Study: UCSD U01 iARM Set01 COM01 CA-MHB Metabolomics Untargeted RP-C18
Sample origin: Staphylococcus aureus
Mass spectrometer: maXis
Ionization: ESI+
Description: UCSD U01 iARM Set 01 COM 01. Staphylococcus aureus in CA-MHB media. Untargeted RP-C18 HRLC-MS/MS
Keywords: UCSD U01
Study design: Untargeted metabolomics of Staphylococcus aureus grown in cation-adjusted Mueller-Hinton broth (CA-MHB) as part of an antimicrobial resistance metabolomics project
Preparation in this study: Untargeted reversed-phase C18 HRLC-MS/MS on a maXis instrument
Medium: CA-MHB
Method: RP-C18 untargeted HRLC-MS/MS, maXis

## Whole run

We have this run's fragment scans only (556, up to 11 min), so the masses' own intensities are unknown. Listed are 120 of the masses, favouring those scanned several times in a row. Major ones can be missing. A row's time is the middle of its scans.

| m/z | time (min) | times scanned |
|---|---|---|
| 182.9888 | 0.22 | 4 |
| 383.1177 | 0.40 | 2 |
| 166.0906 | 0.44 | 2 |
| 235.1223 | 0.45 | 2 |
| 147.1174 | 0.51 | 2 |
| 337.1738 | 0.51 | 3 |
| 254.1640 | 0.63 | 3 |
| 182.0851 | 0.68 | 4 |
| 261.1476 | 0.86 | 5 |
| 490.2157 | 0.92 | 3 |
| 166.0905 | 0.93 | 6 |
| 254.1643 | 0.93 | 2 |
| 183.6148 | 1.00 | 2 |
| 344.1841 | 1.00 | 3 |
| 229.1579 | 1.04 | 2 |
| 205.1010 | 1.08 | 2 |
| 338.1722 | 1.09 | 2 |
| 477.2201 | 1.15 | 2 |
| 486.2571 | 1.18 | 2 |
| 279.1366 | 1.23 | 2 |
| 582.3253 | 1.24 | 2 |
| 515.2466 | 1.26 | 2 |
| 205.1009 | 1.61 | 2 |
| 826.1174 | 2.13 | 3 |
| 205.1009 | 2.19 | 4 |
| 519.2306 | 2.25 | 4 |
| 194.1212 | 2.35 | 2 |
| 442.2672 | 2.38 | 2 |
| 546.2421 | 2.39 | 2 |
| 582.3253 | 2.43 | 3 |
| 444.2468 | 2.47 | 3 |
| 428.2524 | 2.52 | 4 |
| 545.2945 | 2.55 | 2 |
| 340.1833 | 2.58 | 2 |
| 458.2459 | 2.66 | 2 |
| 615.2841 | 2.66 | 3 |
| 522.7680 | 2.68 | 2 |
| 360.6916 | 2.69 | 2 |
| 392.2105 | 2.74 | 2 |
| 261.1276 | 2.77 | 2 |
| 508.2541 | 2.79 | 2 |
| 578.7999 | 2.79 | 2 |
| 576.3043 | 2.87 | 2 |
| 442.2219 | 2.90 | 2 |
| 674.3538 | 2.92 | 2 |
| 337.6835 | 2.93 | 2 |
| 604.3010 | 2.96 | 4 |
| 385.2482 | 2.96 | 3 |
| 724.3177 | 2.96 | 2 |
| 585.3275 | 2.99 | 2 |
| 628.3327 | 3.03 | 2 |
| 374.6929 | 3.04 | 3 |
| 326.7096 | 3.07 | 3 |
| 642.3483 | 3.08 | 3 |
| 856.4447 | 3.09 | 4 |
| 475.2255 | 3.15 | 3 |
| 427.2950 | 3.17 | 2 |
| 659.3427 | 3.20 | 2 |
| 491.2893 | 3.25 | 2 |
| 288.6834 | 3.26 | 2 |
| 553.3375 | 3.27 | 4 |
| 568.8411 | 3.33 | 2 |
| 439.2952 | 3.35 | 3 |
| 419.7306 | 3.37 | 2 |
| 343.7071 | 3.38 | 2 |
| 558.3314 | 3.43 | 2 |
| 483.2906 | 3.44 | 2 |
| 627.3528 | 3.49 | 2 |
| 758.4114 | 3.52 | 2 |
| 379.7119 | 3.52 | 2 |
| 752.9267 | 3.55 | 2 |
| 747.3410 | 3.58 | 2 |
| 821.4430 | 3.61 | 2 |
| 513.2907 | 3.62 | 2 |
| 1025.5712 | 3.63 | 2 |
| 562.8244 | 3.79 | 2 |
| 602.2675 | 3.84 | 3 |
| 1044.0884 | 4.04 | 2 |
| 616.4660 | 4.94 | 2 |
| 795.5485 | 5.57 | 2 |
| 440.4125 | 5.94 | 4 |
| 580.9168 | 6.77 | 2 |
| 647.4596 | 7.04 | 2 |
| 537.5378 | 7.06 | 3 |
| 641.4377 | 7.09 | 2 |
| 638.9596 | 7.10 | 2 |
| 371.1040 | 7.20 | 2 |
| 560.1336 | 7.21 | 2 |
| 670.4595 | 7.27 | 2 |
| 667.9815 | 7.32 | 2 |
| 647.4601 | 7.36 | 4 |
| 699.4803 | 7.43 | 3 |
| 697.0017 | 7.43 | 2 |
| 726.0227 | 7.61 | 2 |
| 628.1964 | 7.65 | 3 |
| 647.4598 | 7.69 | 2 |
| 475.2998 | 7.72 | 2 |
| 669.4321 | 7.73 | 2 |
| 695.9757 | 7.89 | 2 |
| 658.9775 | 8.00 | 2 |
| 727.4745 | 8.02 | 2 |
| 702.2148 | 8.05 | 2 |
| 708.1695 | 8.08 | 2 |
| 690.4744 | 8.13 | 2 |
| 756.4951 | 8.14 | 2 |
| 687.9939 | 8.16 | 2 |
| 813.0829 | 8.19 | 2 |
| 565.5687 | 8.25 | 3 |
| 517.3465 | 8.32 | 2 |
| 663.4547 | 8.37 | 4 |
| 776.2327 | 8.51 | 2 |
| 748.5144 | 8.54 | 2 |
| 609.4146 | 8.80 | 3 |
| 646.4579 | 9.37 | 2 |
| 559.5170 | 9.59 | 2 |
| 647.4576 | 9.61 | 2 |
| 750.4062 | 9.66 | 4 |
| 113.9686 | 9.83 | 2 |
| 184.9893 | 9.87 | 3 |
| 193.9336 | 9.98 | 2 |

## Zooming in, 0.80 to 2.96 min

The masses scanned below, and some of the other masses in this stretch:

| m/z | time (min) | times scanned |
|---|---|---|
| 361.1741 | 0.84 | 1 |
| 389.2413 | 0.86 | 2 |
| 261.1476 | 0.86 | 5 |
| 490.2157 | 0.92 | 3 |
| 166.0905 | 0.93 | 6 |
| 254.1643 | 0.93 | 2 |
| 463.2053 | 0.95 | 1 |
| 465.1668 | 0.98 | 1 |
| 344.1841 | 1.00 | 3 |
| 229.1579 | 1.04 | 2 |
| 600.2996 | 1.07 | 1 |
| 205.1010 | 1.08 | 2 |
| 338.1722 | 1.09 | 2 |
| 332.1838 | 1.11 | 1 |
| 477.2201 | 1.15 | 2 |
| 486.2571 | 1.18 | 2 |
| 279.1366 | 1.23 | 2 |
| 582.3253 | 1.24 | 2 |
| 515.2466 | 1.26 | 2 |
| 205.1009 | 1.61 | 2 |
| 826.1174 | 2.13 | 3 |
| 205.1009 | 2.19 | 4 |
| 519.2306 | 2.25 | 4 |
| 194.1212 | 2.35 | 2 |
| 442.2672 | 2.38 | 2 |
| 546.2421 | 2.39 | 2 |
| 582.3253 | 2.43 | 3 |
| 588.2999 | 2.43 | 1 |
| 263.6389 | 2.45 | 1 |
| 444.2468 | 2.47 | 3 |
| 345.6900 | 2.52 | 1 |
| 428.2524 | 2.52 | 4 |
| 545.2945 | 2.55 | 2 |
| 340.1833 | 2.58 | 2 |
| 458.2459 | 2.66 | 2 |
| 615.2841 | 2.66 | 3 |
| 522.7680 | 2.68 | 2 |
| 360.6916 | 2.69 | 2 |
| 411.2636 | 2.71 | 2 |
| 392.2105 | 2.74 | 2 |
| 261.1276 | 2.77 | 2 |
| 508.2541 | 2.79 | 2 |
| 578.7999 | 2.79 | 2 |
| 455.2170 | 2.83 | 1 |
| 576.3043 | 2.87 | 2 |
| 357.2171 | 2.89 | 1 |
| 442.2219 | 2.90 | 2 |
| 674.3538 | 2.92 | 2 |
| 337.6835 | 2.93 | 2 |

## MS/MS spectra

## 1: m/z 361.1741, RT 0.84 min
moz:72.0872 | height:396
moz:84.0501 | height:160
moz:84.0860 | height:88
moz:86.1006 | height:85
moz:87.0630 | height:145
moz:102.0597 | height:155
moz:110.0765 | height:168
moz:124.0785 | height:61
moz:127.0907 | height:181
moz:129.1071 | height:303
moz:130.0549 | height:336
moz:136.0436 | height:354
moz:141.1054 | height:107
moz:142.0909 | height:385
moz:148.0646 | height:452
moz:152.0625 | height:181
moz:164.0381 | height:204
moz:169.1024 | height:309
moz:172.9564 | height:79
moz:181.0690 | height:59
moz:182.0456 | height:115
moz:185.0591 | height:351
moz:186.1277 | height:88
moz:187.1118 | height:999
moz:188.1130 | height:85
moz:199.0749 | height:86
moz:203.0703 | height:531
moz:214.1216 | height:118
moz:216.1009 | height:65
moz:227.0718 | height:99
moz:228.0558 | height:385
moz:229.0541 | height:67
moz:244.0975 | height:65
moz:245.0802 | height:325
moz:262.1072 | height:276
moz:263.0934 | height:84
No annotation.

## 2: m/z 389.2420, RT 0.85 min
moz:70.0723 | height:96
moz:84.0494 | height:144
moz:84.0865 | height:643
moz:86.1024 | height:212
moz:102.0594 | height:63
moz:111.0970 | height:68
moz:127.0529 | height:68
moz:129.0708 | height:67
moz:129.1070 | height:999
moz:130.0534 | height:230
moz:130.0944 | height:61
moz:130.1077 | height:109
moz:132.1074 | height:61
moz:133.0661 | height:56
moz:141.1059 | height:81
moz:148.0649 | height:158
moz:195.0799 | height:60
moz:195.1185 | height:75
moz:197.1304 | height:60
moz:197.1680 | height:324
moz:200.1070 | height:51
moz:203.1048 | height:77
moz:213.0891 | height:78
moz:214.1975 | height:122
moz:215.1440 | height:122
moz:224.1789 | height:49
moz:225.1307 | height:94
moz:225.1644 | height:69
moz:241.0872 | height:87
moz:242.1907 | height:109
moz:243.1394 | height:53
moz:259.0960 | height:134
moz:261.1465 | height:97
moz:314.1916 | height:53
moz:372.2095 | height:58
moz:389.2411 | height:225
Ion formula probably C17H33N4O6+. The call may need more than this one scan. Much of the strong signal is not assigned to this ion.

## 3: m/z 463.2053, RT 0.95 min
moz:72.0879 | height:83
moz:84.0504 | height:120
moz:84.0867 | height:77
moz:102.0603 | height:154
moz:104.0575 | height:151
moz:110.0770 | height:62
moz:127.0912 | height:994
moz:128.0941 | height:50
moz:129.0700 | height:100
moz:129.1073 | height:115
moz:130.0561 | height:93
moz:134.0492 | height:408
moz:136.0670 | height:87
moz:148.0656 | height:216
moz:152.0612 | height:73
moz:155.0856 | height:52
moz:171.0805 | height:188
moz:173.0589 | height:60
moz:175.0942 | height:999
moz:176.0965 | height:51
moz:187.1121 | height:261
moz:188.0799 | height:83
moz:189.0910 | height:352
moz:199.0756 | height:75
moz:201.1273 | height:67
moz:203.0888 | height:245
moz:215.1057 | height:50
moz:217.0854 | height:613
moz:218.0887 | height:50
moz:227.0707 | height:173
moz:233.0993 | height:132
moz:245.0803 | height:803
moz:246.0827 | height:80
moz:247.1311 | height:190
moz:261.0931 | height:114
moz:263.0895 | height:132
C18H31N4O10+; most likely C18H30N4O10 as [M+H]+. No structure assigned. A better scan would help confirm this.
Peaks: m/z 263.0895 C9H15N2O7+; m/z 261.0931 C6H17N2O9+; m/z 245.0803 C14H13O4+; m/z 227.0707 C14H11O3+; m/z 217.0854 C13H13O3+; m/z 201.1273 C14H17O+; m/z 199.0756 C13H11O2+; m/z 189.0910 C12H13O2+; m/z 187.1121 C13H15O+; m/z 173.0589 C11H9O2+; m/z 171.0805 C12H11O+; m/z 155.0856 C12H11+; m/z 129.0700 C10H9+

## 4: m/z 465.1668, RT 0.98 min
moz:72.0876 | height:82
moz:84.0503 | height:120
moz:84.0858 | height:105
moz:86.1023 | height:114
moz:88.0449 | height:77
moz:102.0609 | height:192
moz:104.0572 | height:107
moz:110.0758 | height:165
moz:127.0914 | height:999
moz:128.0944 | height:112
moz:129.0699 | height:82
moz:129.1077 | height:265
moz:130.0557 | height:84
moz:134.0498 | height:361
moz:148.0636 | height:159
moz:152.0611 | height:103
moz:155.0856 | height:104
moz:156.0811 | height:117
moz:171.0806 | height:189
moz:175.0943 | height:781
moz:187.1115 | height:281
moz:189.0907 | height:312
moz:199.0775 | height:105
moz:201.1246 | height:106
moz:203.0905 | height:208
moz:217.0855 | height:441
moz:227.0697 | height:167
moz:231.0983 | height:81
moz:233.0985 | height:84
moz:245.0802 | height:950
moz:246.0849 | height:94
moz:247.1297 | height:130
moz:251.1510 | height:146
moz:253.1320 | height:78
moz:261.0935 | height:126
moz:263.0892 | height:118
C17H29N4O9S+; most likely C17H28N4O9S as [M+H]+. No structure assigned. Likely class: Polypeptides.
Structure candidates for C17H28N4O9S [M+H]+, most likely first: CSCCC(NC(=O)C(C)N)C(=O)NC(CCC(=O)O)C(=O)NC(CC(=O)O)C(=O)O (in silico), p=22%; none of these, p=78%
Peaks: m/z 263.0892 C9H15N2O7+; m/z 247.1297 C10H19N2O5+; m/z 231.0983 C9H15N2O5+; m/z 217.0855 C13H13O3+; m/z 201.1246 C9H17N2O3+; m/z 189.0907 C12H13O2+; m/z 187.1115 C13H15O+; m/z 171.0806 C12H11O+; m/z 156.0811 C11H10N+; m/z 155.0856 C12H11+; m/z 129.0699 C10H9+

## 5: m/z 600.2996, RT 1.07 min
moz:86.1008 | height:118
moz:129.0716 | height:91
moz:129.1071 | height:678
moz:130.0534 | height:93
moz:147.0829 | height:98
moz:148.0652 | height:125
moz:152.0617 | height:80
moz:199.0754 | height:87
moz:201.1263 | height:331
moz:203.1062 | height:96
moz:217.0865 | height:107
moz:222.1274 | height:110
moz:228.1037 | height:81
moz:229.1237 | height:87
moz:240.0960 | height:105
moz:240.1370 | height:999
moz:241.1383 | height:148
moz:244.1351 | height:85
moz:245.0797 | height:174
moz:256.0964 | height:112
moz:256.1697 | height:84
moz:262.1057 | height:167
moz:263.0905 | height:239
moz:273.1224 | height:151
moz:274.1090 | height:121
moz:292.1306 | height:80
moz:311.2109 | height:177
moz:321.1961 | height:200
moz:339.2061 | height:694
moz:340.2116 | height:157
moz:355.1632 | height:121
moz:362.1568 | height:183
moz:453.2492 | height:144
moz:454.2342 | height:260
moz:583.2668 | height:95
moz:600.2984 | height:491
C25H42N7O10+; most likely C25H41N7O10 as [M+H]+. No structure assigned. A better scan would help confirm this.
Structure candidates for C25H41N7O10 [M+H]+, most likely first: CC(C)C(NC(=O)C(CCCCN)NC(=O)C1CCC(=O)N1)C(=O)NC(CC(N)=O)C(=O)NC(CCC(=O)O)C(=O)O (in silico), p=12%; none of these, p=88%
Peaks: m/z 600.2984 C25H42N7O10+ (precursor); m/z 355.1632 C15H23N4O6+; m/z 339.2061 C21H27N2O2+; m/z 321.1961 C21H25N2O+; m/z 311.2109 C20H27N2O+; m/z 273.1224 C15H17N2O3+; m/z 256.1697 C17H22NO+; m/z 229.1237 C15H17O2+; m/z 222.1274 C16H16N+; m/z 217.0865 C13H13O3+; m/z 203.1062 C13H15O2+; m/z 199.0754 C13H11O2+

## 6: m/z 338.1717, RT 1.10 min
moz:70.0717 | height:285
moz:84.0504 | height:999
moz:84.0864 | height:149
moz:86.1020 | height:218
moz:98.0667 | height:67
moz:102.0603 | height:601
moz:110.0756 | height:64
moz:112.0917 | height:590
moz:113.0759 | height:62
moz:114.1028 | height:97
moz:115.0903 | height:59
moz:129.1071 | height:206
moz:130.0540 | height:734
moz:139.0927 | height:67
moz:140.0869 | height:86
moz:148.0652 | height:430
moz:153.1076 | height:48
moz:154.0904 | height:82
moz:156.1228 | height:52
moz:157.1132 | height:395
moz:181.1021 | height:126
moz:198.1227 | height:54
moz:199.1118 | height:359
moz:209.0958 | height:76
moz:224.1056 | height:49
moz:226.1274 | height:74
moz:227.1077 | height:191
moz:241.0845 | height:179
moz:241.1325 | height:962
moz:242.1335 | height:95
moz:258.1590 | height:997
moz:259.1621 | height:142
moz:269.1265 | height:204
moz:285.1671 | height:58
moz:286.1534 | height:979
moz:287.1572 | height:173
Ion formula probably C16H24N3O5+. The call may need more than this one scan. Much of the strong signal is not assigned to this ion.

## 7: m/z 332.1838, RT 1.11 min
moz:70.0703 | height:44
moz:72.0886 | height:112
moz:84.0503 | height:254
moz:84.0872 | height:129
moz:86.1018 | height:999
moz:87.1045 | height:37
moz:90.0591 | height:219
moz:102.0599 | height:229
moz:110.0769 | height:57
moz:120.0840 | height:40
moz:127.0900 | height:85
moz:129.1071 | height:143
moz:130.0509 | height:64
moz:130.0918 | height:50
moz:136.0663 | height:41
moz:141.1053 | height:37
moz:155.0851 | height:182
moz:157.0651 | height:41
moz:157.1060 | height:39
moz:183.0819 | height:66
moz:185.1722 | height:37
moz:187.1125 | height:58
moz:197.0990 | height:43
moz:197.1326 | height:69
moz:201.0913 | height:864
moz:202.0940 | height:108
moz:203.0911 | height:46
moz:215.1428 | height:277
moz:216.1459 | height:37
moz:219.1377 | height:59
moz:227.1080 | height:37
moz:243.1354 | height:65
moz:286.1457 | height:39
Ion formula probably C14H26N3O6+. The call may need more than this one scan. Much of the strong signal is not assigned to this ion.

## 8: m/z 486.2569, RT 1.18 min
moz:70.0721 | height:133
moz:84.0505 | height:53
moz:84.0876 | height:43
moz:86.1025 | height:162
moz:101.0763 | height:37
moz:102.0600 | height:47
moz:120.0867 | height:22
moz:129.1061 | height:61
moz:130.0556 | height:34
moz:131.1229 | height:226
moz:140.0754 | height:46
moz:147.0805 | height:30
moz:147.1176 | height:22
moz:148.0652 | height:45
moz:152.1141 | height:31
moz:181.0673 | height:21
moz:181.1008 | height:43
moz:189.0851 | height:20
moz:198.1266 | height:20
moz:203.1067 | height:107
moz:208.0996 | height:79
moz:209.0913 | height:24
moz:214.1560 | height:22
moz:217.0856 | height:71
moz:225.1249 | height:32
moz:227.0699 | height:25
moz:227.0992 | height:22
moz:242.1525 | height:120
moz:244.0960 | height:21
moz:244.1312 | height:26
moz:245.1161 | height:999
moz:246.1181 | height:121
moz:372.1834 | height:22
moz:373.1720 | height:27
Ion formula probably C21H36N5O8+.
Peaks: m/z 217.0856 C13H13O3+; m/z 203.1067 C13H15O2+; m/z 181.1008 C14H13+

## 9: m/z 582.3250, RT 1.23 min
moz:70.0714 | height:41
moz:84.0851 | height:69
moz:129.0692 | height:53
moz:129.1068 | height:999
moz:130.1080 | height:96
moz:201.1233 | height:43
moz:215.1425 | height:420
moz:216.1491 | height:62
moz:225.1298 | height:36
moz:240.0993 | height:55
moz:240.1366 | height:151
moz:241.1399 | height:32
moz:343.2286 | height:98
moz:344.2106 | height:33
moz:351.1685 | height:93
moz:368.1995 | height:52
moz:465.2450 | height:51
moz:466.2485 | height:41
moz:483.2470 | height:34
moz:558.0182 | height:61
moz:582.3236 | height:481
C26H44N7O8+; most likely C26H43N7O8 as [M+H]+. No structure assigned.

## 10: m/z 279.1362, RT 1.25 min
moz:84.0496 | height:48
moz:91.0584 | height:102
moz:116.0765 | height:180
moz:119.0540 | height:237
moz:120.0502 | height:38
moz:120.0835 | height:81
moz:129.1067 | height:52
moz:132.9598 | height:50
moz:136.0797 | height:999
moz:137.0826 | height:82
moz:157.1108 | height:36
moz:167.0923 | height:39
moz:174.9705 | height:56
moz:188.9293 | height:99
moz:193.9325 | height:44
Composition C14H19N2O4+; not identified further. A better scan would help confirm this. Much of the strong signal is not assigned to this ion.

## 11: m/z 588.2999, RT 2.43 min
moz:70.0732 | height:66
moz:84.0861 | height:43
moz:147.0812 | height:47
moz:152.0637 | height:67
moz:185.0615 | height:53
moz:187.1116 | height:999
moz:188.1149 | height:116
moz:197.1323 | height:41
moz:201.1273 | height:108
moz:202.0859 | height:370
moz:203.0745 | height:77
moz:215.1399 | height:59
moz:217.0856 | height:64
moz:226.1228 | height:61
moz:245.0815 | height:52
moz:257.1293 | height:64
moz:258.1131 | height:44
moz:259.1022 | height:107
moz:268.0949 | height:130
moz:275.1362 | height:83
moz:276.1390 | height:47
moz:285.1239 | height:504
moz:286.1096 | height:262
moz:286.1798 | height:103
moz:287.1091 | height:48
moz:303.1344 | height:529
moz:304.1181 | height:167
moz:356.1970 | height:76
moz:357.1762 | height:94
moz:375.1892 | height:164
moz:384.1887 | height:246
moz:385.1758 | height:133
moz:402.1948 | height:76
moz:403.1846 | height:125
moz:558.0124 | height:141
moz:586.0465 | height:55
Ion formula probably C24H42N7O10+.
Peaks: m/z 402.1948 C11H28N7O9+; m/z 385.1758 C21H25N2O5+; m/z 285.1239 C16H17N2O3+; m/z 276.1390 C19H18NO+; m/z 275.1362 C10H19N4O5+; m/z 258.1131 C15H16NO3+; m/z 257.1293 C15H17N2O2+; m/z 226.1228 C15H16NO+; m/z 217.0856 C13H13O3+; m/z 215.1399 C10H19N2O3+; m/z 202.0859 C12H12NO2+; m/z 201.1273 C14H17O+; m/z 197.1323 C15H17+; m/z 187.1116 C13H15O+; m/z 147.0812 C10H11O+

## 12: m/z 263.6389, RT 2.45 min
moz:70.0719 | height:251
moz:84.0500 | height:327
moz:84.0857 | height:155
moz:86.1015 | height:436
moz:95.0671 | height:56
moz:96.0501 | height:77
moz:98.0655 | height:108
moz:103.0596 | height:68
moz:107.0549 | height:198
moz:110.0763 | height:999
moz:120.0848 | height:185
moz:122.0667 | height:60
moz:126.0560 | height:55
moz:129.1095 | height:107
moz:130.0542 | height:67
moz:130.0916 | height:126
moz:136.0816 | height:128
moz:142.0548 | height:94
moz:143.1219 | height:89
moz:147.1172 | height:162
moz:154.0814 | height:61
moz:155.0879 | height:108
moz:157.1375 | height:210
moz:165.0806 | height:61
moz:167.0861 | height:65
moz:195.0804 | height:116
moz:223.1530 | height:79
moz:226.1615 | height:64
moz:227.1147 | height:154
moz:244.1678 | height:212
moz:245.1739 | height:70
Not annotated.

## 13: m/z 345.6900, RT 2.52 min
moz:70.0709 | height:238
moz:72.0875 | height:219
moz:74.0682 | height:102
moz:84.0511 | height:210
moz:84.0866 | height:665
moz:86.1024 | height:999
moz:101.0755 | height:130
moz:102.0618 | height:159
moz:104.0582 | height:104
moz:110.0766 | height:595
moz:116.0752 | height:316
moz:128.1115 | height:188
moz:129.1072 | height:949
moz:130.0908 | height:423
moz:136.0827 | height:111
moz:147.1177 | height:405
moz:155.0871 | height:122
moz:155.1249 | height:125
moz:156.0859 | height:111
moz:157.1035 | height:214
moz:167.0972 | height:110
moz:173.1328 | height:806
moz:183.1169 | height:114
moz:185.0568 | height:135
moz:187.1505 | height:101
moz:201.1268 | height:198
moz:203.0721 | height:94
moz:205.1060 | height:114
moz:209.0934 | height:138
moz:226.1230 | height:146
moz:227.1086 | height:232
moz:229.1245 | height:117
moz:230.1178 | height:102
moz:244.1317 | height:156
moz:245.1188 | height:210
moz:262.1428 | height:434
Unknown.

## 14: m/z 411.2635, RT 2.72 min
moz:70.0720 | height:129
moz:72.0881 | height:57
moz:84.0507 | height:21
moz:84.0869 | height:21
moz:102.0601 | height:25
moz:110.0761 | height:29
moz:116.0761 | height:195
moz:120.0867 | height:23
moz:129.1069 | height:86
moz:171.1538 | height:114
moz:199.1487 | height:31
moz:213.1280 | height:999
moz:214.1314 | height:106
Tentatively CC(C)C(N)C(=O)NC(C(=O)N1CCCC1C(=O)N1CCCC1C(=O)O)C(C)C or a related isomer (C20H34N4O5, [M+H]+). Likely class: Polypeptides. A better scan would help confirm this.
Peaks: m/z 213.1280 C15H17O+

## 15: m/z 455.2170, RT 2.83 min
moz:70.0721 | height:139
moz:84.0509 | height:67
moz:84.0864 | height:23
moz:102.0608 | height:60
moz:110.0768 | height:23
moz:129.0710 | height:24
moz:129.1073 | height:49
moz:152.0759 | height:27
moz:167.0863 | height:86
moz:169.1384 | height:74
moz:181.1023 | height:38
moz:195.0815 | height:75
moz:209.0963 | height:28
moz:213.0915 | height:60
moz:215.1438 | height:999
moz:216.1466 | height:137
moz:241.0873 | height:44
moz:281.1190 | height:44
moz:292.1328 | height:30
C20H31N4O8+; most likely C20H30N4O8 as [M+H]+. No structure assigned. A better scan would help confirm this.
Structure candidates for C20H30N4O8 [M+H]+, most likely first: CC(C)C(NC(=O)C1CCCN1C(=O)C(CCC(=O)O)NC(=O)C1CCC(=O)N1)C(=O)O (in silico), p=13%; none of these, p=87%
Peaks: m/z 281.1190 C18H17O3+; m/z 241.0873 C15H13O3+; m/z 215.1438 C15H19O+; m/z 213.0915 C14H13O2+; m/z 195.0815 C14H11O+; m/z 167.0863 C13H11+

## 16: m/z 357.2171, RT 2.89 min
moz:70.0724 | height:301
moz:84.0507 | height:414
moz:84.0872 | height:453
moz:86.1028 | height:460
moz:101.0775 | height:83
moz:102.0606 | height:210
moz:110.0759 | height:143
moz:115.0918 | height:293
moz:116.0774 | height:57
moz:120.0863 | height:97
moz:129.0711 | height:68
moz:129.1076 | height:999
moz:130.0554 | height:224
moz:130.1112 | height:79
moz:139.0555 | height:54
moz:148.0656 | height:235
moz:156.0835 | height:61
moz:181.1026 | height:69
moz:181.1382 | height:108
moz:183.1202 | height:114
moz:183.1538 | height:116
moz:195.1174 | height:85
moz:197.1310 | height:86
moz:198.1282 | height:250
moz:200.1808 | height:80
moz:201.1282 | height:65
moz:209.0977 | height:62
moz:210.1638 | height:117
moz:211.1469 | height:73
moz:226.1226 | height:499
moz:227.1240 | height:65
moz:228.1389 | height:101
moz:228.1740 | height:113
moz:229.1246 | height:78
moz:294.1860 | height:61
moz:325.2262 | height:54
Mass differences fit C5H7NO3 to 228.1740.

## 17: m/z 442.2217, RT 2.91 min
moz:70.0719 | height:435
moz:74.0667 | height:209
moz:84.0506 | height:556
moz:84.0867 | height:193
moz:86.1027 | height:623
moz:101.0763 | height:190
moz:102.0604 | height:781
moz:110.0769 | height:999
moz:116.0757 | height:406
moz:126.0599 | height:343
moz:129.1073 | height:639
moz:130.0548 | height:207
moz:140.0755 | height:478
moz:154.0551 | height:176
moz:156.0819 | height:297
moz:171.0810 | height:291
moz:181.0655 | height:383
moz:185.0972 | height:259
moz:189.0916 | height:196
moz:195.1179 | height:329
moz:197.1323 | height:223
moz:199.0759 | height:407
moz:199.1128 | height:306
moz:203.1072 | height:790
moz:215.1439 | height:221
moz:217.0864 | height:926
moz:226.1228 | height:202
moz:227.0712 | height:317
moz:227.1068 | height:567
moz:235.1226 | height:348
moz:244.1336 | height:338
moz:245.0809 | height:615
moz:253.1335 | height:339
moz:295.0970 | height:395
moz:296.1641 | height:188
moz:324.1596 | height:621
Mass differences fit C6H10O4 to 296.1641.

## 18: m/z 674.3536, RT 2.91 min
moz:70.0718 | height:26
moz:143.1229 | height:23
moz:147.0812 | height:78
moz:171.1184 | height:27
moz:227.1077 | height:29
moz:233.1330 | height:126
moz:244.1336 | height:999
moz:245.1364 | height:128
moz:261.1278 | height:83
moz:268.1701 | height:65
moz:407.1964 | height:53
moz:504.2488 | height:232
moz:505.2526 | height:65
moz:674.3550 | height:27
Tentatively CC(N)C(=O)NC(C(=O)N1CCCC1C(=O)NC(Cc1ccc(O)cc1)C(=O)N1CCCC1C(=O)NC(CCC(N)=O)C(=O)O)C(C)C or a related isomer (C32H47N7O9, [M+H]+).
Peaks: m/z 674.3550 C32H48N7O9+ (precursor); m/z 407.1964 C24H27N2O4+; m/z 268.1701 C18H22NO+; m/z 261.1278 C19H17O+; m/z 244.1336 C15H18NO2+; m/z 233.1330 C18H17+; m/z 147.0812 C10H11O+

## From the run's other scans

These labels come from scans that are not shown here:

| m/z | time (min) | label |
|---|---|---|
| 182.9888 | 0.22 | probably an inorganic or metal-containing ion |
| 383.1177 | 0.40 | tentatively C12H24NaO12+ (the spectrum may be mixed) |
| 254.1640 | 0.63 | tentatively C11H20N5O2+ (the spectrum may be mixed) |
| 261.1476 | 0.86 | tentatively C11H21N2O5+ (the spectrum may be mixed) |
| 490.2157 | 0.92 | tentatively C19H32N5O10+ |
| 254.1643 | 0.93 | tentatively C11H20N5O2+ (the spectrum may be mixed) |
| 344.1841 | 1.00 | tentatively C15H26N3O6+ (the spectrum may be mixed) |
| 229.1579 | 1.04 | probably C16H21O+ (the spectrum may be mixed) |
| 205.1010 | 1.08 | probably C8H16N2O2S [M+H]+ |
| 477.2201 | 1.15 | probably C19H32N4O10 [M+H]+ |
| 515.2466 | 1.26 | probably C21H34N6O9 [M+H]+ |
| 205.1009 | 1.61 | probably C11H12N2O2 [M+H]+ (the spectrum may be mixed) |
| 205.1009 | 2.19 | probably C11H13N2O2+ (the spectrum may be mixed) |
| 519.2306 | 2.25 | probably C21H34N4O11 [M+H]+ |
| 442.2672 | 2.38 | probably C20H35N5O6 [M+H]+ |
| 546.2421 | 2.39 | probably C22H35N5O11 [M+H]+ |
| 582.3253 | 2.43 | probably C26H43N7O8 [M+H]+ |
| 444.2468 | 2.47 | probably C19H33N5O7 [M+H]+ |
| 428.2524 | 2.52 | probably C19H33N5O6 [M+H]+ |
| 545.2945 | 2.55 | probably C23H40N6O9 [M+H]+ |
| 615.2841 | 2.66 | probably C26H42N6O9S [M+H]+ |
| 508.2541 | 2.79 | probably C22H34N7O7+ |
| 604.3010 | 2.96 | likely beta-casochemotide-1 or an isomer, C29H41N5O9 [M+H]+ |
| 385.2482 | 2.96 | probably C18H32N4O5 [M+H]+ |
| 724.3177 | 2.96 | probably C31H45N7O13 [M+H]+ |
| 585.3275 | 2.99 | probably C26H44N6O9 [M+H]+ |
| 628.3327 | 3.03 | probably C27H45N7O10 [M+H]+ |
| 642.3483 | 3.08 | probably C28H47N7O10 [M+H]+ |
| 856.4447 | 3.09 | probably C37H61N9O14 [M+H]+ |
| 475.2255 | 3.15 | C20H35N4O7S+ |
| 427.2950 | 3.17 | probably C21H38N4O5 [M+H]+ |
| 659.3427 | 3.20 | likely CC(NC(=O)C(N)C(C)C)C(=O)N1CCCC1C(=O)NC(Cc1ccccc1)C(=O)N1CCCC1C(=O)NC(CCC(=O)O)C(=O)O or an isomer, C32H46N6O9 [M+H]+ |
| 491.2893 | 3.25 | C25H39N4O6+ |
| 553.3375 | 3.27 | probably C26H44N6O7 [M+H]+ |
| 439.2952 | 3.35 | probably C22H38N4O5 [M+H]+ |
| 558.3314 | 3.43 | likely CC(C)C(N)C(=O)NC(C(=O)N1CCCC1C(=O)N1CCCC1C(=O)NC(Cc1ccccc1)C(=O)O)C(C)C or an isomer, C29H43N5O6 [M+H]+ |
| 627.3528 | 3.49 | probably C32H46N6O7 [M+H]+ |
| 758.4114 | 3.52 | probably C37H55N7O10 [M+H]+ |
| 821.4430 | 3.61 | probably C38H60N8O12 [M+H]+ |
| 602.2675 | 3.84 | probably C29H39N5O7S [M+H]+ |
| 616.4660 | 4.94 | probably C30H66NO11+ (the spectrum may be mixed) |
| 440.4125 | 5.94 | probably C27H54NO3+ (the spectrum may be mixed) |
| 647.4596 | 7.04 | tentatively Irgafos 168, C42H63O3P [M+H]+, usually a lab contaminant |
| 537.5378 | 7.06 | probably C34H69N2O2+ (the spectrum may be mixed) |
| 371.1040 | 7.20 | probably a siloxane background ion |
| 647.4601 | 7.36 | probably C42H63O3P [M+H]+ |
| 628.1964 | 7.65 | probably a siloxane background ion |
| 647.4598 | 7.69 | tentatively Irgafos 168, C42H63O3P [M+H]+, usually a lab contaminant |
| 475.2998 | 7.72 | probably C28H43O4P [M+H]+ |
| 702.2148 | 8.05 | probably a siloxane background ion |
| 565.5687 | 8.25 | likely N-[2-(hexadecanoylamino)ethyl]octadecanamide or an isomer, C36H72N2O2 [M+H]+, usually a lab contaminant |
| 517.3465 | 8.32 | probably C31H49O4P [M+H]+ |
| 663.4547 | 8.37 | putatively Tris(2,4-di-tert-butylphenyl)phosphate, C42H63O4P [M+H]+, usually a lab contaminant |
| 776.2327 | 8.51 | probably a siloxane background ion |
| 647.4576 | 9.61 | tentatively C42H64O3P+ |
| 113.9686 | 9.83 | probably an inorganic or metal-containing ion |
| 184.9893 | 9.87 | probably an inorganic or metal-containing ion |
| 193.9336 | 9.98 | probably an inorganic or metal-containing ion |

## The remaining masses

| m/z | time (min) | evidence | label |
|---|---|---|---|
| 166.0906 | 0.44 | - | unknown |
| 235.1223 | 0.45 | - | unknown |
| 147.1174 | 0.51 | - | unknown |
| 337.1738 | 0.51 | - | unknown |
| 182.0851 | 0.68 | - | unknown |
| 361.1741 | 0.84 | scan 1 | unknown |
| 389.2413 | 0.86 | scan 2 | tentatively C17H33N4O6+ (the spectrum may be mixed) |
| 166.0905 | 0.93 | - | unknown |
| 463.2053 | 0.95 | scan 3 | probably C18H30N4O10 [M+H]+ |
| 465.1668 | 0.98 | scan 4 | probably C17H28N4O9S [M+H]+ |
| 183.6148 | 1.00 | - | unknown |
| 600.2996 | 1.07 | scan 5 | probably C25H41N7O10 [M+H]+ |
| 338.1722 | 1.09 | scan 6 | tentatively C16H24N3O5+ (the spectrum may be mixed) |
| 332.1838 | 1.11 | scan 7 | tentatively C14H26N3O6+ (the spectrum may be mixed) |
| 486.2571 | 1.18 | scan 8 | tentatively C21H36N5O8+ |
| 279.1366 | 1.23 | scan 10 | probably C14H19N2O4+ (the spectrum may be mixed) |
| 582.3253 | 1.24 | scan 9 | probably C26H43N7O8 [M+H]+ |
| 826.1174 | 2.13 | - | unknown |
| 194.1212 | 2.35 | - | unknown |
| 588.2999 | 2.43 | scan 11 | tentatively C24H42N7O10+ |
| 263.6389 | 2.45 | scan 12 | unknown |
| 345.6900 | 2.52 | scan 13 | unknown |
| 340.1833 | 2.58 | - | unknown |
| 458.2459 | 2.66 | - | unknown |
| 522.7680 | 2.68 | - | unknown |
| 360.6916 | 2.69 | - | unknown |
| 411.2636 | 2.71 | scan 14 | tentatively CC(C)C(N)C(=O)NC(C(=O)N1CCCC1C(=O)N1CCCC1C(=O)O)C(C)C or an isomer, C20H34N4O5 [M+H]+ |
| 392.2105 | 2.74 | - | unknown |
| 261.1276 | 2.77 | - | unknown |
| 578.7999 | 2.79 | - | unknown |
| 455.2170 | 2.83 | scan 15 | probably C20H30N4O8 [M+H]+ |
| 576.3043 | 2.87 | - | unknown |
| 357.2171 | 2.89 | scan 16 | unknown |
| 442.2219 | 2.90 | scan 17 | unknown |
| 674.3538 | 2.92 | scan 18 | tentatively CC(N)C(=O)NC(C(=O)N1CCCC1C(=O)NC(Cc1ccc(O)cc1)C(=O)N1CCCC1C(=O)NC(CCC(N)=O)C(=O)O)C(C)C or an isomer, C32H47N7O9 [M+H]+ |
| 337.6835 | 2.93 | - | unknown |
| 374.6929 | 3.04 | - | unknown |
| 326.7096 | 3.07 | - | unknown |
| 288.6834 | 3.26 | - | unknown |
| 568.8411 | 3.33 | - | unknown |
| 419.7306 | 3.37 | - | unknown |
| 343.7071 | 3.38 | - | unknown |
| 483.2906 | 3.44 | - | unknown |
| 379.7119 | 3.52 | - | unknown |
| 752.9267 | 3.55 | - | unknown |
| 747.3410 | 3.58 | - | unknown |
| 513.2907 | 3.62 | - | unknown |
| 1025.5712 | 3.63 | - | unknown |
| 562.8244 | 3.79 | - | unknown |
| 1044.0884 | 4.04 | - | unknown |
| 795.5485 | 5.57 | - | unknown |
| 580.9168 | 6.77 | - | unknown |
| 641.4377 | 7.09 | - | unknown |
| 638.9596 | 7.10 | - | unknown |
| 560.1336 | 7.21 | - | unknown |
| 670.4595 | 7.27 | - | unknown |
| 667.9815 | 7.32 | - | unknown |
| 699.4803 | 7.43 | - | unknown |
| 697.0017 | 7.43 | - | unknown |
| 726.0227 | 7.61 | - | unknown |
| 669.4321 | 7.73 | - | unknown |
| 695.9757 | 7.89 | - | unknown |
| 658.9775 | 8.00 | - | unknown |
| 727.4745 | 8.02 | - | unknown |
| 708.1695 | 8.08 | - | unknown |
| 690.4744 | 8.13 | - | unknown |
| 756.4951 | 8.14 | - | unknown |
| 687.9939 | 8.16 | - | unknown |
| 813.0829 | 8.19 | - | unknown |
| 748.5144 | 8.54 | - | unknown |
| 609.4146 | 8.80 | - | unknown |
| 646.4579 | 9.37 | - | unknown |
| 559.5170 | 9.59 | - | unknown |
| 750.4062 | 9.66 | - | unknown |